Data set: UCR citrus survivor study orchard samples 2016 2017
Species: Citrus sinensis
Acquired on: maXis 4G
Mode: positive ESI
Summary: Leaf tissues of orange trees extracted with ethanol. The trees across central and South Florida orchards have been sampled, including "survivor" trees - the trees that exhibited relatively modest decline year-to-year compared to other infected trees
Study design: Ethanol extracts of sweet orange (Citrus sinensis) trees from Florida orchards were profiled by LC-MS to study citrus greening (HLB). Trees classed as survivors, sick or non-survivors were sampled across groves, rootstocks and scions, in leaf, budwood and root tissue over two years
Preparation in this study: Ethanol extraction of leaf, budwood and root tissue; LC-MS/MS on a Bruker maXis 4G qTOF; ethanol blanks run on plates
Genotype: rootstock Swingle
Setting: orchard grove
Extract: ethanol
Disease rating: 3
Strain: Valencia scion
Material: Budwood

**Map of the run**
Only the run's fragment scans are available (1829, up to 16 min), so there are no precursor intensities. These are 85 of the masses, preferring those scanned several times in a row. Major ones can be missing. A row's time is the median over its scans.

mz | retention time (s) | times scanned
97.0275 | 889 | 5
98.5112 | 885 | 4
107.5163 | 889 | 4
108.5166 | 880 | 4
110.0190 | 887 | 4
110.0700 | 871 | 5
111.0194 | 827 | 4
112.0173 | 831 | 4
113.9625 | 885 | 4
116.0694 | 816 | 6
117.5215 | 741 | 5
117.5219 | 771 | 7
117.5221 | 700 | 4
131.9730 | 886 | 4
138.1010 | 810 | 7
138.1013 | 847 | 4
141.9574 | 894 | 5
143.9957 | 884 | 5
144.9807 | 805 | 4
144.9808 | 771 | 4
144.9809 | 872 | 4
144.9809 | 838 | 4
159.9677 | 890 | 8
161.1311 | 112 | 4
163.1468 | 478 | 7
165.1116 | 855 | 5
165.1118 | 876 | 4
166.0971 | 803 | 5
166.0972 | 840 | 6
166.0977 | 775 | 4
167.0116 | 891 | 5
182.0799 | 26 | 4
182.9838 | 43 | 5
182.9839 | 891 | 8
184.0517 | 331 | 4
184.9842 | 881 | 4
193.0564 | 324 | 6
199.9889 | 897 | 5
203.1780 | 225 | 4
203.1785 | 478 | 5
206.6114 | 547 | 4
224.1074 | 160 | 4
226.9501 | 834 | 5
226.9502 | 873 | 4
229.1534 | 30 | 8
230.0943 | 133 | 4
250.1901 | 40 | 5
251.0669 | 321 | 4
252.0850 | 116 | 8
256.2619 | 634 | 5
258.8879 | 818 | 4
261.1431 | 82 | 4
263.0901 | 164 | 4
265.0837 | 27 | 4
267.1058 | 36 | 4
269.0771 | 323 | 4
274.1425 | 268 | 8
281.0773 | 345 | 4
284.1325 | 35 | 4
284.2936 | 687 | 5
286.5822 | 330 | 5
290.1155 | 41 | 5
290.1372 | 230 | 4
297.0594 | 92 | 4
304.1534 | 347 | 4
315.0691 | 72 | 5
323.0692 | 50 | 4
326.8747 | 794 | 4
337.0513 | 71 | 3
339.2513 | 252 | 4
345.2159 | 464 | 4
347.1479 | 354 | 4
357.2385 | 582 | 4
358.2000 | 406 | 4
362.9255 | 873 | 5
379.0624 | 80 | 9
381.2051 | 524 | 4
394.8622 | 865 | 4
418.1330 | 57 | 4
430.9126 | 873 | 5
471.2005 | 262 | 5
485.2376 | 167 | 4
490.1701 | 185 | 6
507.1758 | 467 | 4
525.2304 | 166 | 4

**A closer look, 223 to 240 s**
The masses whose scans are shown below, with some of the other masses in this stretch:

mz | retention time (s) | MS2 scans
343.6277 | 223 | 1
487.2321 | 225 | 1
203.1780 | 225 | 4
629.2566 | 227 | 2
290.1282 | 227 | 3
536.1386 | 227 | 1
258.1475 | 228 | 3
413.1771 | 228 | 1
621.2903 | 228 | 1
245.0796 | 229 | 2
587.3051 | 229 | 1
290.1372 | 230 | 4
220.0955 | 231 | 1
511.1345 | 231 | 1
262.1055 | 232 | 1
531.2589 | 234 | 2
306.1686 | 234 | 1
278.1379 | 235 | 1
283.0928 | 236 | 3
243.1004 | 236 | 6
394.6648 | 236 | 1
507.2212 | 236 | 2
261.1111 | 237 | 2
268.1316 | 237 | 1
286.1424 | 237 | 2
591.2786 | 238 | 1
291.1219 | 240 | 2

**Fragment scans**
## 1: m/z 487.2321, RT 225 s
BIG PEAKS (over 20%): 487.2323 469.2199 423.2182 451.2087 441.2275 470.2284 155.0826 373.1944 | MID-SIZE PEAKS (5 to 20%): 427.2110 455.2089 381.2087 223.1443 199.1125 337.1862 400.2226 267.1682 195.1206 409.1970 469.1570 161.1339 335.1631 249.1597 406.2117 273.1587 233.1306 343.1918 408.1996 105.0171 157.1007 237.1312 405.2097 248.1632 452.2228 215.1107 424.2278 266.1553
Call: Best ion formula, uncertain: C27H35O8+.

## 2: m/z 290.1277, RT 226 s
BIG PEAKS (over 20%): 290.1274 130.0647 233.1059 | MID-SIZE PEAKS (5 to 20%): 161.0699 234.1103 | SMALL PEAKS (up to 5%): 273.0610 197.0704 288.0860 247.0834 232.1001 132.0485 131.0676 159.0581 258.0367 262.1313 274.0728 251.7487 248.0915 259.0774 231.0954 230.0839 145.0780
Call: Ion C18H16N3O+, likely [M+H]+ of C18H15N3O; structure open.
Annotated peaks: 290.1274 = C18H16N3O+ (precursor); 262.1313 = C17H16N3+; 247.0834 = C16H11N2O+; 233.1059 = C16H13N2+; 197.0704 = C12H9N2O+; 161.0699 = C9H9N2O+; 130.0647 = C9H8N+

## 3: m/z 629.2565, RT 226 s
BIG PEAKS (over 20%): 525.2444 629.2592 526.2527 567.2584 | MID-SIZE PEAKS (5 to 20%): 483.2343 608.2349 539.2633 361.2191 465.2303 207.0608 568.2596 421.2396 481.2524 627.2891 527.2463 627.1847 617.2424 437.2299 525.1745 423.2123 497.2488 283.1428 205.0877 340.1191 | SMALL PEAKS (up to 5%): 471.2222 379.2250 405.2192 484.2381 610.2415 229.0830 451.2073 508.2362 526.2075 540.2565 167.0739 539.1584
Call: Ion C31H42NaO12+, likely [M+Na]+ of C31H42O12; structure open.
Annotated peaks: 629.2592 = C31H42NaO12+ (precursor); 471.2222 = C23H35O10+; 207.0608 = C9H12NaO4+

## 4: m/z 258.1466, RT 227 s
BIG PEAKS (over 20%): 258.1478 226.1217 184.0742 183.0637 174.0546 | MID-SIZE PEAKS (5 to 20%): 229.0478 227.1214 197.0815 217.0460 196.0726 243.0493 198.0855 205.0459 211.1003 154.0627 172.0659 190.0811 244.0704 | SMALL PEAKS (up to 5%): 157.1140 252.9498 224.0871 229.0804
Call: Ranked ion formulas (unconfirmed): C16H20NO2+ 0.28. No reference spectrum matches.

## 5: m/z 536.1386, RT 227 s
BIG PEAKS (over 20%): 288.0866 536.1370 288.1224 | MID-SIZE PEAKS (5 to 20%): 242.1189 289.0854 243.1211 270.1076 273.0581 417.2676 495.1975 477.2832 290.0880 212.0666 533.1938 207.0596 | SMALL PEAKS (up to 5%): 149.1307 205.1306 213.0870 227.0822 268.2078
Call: Best ion formula, uncertain: C24H26NO13+.
Annotated peaks: 536.1370 = C24H26NO13+ (precursor); 289.0854 = C19H13O3+; 288.1224 = C16H18NO4+; 288.0866 = C15H14NO5+; 273.0581 = C11H13O8+; 243.1211 = C12H19O5+; 227.0822 = C18H11+; 149.1307 = C11H17+

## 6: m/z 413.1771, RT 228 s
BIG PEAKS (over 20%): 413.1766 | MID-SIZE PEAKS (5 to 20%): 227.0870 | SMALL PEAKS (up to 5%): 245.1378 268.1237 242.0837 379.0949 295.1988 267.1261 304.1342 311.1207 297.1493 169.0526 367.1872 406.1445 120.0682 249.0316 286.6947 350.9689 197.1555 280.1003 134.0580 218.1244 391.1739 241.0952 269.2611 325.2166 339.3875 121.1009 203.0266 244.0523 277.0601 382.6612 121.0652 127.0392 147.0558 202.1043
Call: Best ion formula, uncertain: C20H29O9+. A better scan would help confirm this.

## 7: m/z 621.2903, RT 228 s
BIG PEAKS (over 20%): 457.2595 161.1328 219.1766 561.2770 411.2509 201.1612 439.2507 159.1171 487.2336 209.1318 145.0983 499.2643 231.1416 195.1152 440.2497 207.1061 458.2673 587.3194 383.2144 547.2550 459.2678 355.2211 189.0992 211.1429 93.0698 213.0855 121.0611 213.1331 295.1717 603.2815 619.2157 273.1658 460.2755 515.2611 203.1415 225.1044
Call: Best ion formula, uncertain: C32H45O12+.
Annotated peaks: 603.2815 = C32H43O11+; 547.2550 = C29H39O10+; 515.2611 = C29H39O8+; 499.2643 = C29H39O7+; 487.2336 = C27H35O8+; 459.2678 = C27H39O6+; 439.2507 = C20H39O10+; 411.2509 = C26H35O4+; 295.1717 = C13H27O7+; 273.1658 = C14H25O5+; 209.1318 = C16H17+; 203.1415 = C14H19O+; 201.1612 = C15H21+; 195.1152 = C15H15+; 161.1328 = C12H17+; 159.1171 = C12H15+; 93.0698 = C7H9+

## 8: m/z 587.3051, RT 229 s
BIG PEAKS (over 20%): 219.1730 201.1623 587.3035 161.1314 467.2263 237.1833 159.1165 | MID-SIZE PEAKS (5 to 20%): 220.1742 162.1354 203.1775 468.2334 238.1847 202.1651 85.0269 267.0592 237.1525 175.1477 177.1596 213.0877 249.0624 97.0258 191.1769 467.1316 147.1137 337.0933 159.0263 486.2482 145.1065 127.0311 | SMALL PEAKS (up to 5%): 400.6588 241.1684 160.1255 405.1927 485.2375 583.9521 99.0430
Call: Best ion formula, uncertain: C29H47O12+.
Annotated peaks: 587.3035 = C29H47O12+ (precursor); 485.2375 = C24H37O10+; 467.2263 = C24H35O9+; 405.1927 = C15H33O12+; 237.1833 = C15H25O2+; 219.1730 = C15H23O+; 203.1775 = C15H23+; 201.1623 = C15H21+; 191.1769 = C14H23+; 175.1477 = C13H19+; 161.1314 = C12H17+; 159.1165 = C12H15+; 99.0430 = C5H7O2+; 85.0269 = C4H5O2+

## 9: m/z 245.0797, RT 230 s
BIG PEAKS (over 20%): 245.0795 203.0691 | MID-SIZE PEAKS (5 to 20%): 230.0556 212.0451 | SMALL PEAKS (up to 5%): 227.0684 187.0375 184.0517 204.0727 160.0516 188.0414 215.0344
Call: Ion C14H13O4+, likely [M+H]+ of C14H12O4; structure open.
Annotated peaks: 245.0795 = C14H13O4+ (precursor); 227.0684 = C14H11O3+; 215.0344 = C12H7O4+; 203.0691 = C12H11O3+; 187.0375 = C11H7O3+
Possible structures for C14H12O4 [M+H]+ (probability): 7-methoxy-8-[(E)-3-oxobut-1-enyl]chromen-2-one, COc1ccc2ccc(=O)oc2c1C=CC(C)=O: 12%; Suberenone, COc1cc2oc(=O)ccc2cc1C=CC(C)=O: 7%; not listed: 81%

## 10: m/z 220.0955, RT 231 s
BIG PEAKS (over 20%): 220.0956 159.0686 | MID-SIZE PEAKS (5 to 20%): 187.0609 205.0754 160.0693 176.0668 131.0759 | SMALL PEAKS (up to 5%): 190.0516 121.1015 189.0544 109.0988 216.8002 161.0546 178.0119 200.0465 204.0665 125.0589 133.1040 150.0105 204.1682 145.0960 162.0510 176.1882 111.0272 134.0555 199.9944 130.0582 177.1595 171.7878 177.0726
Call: The ion is C12H14NO3+. A better scan would help confirm this.

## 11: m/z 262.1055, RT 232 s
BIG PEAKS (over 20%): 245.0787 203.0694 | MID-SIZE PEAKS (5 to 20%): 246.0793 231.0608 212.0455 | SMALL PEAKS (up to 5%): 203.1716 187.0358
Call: Elutes with scan 9, and the two masses fit one molecule, C14H12O4, as [M+H]+ there and [M+NH4]+ here. Going by this scan only: Losses from the precursor: NH3 to 245.0787. Ranked ion formulas (unconfirmed): C14H16NO4+ 0.63. Assuming C14H16NO4+: peaks explained: 245.0787 C14H13O4+, 203.0694 C12H11O3+. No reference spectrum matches.

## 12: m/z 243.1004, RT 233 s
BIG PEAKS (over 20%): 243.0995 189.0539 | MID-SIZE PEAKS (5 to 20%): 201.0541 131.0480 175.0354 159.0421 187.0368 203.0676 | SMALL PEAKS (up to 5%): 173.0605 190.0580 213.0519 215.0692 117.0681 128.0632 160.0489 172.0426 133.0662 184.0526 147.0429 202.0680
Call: The ion is C15H15O3+. Likely class: Coumarins and derivatives.
Annotated peaks: 243.0995 = C15H15O3+ (precursor); 215.0692 = C13H11O3+; 213.0519 = C13H9O3+; 203.0676 = C12H11O3+; 201.0541 = C12H9O3+; 189.0539 = C11H9O3+; 187.0368 = C11H7O3+; 159.0421 = C10H7O2+; 147.0429 = C9H7O2+; 131.0480 = C9H7O+; 117.0681 = C9H9+

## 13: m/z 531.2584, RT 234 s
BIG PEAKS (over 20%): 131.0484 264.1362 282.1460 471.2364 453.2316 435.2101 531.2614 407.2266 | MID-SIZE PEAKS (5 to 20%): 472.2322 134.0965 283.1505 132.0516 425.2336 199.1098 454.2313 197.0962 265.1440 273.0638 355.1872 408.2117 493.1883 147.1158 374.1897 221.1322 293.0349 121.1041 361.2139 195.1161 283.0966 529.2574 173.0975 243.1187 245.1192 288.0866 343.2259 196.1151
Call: Best ion formula, uncertain: C29H39O9+.
Annotated peaks: 471.2364 = C27H35O7+; 435.2101 = C27H31O5+; 361.2139 = C25H29O2+; 355.1872 = C22H27O4+; 343.2259 = C22H31O3+; 283.0966 = C17H15O4+; 265.1440 = C15H21O4+; 221.1322 = C17H17+; 199.1098 = C14H15O+; 197.0962 = C14H13O+; 195.1161 = C15H15+; 147.1158 = C11H15+; 131.0484 = C9H7O+

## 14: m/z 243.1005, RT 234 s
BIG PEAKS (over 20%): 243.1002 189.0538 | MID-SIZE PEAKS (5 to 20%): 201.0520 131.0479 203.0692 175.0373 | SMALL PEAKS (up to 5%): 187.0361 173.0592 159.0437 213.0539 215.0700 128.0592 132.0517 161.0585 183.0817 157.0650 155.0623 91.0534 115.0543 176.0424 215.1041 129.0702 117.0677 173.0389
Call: The ion is C15H15O3+.
Annotated peaks: 243.1002 = C15H15O3+ (precursor); 215.1041 = C14H15O2+; 215.0700 = C13H11O3+; 213.0539 = C13H9O3+; 203.0692 = C12H11O3+; 201.0520 = C12H9O3+; 189.0538 = C11H9O3+; 187.0361 = C11H7O3+; 175.0373 = C10H7O3+; 173.0592 = C11H9O2+; 161.0585 = C10H9O2+; 159.0437 = C10H7O2+; 157.0650 = C11H9O+; 131.0479 = C9H7O+; 129.0702 = C10H9+; 115.0543 = C9H7+; 91.0534 = C7H7+

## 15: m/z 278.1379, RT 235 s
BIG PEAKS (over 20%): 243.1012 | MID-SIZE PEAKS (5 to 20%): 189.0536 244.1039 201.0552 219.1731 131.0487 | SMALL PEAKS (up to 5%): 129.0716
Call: Ion C15H20NO4+, likely [M+NH4]+ of C15H16O4; structure open. Likely class: Coumarins and derivatives.
Annotated peaks: 243.1012 = C15H15O3+; 201.0552 = C12H9O3+; 189.0536 = C11H9O3+; 131.0487 = C9H7O+

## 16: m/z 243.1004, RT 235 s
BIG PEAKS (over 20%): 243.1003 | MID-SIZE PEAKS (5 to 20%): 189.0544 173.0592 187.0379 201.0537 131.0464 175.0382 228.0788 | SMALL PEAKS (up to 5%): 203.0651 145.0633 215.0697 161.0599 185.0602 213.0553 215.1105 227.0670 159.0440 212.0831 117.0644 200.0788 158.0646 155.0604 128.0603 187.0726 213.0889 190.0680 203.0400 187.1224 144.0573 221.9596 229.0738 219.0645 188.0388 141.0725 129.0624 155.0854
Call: The ion is C15H15O3+.
Annotated peaks: 243.1003 = C15H15O3+ (precursor); 227.0670 = C14H11O3+; 215.0697 = C13H11O3+; 213.0889 = C14H13O2+; 201.0537 = C12H9O3+; 189.0544 = C11H9O3+; 187.0726 = C12H11O2+; 187.0379 = C11H7O3+; 185.0602 = C12H9O2+; 175.0382 = C10H7O3+; 173.0592 = C11H9O2+; 161.0599 = C10H9O2+; 159.0440 = C10H7O2+; 155.0854 = C12H11+; 145.0633 = C10H9O+

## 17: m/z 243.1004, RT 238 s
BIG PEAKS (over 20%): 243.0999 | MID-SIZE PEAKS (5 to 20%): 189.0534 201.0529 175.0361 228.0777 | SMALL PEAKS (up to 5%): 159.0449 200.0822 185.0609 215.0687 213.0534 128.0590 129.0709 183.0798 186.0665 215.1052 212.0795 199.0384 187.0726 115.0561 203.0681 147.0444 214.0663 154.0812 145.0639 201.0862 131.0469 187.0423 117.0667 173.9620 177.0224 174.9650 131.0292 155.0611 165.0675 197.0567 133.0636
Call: The ion is C15H15O3+. Likely class: Coumarins and derivatives.
Annotated peaks: 243.0999 = C15H15O3+ (precursor); 215.1052 = C14H15O2+; 215.0687 = C13H11O3+; 213.0534 = C13H9O3+; 203.0681 = C12H11O3+; 201.0529 = C12H9O3+; 199.0384 = C12H7O3+; 189.0534 = C11H9O3+; 187.0726 = C12H11O2+; 183.0798 = C13H11O+; 165.0675 = C13H9+; 147.0444 = C9H7O2+; 145.0639 = C10H9O+; 133.0636 = C9H9O+; 131.0469 = C9H7O+
Possible structures for C15H16O4 [M+H-H2O]+ (probability): Micromarin F, COc1ccc2ccc(=O)oc2c1CC=C(C)CO: 6%; 8-(1-hydroxy-3-methylbut-2-en-2-yl)-7-methoxychromen-2-one, COc1ccc2ccc(=O)oc2c1C(CO)=C(C)C: 4%; not listed: 90%

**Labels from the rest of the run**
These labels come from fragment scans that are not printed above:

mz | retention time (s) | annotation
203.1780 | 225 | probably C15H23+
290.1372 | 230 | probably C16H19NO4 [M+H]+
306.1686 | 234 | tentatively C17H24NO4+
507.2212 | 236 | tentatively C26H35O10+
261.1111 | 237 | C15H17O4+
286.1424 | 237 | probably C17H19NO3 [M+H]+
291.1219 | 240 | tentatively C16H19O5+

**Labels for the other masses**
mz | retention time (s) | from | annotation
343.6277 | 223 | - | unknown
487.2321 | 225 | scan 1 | tentatively C27H35O8+
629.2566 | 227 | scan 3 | probably C31H42O12 [M+Na]+
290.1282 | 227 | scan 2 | probably C18H15N3O [M+H]+
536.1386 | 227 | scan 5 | tentatively C24H26NO13+
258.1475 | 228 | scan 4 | unknown
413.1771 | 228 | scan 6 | tentatively C20H29O9+
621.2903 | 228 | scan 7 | tentatively C32H45O12+
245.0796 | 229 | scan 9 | probably C14H12O4 [M+H]+
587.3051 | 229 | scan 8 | tentatively C29H47O12+
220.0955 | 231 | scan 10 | probably C12H14NO3+
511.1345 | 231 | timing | probably [2M+Na]+ of the molecule that gives 245.0796 (C14H12O4)
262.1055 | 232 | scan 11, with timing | probably [M+NH4]+ of the molecule that gives 245.0796 (C14H12O4)
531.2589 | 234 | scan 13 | tentatively C29H39O9+
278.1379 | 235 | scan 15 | probably C15H16O4 [M+NH4]+
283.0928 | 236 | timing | probably [M+Na]+ of the molecule that gives 278.1379 (C15H16O4)
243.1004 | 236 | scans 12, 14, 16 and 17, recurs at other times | C15H15O3+ (perhaps background, or a peak's tail)
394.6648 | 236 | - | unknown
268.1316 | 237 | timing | probably [M+H-H2O]+ of the molecule that gives 286.1424 (C17H19NO3)
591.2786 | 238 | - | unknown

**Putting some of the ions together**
- At 229 s, 3 masses probably come from one molecule, C14H12O4: 245.0796 [M+H]+, 262.1055 [M+NH4]+ and 511.1345 [2M+Na]+.
- At 235 s, 2 masses probably come from one molecule, C15H16O4: 278.1379 [M+NH4]+ and 283.0928 [M+Na]+.
- At 237 s, 2 masses probably come from one molecule, C17H19NO3: 286.1424 [M+H]+ and 268.1316 [M+H-H2O]+.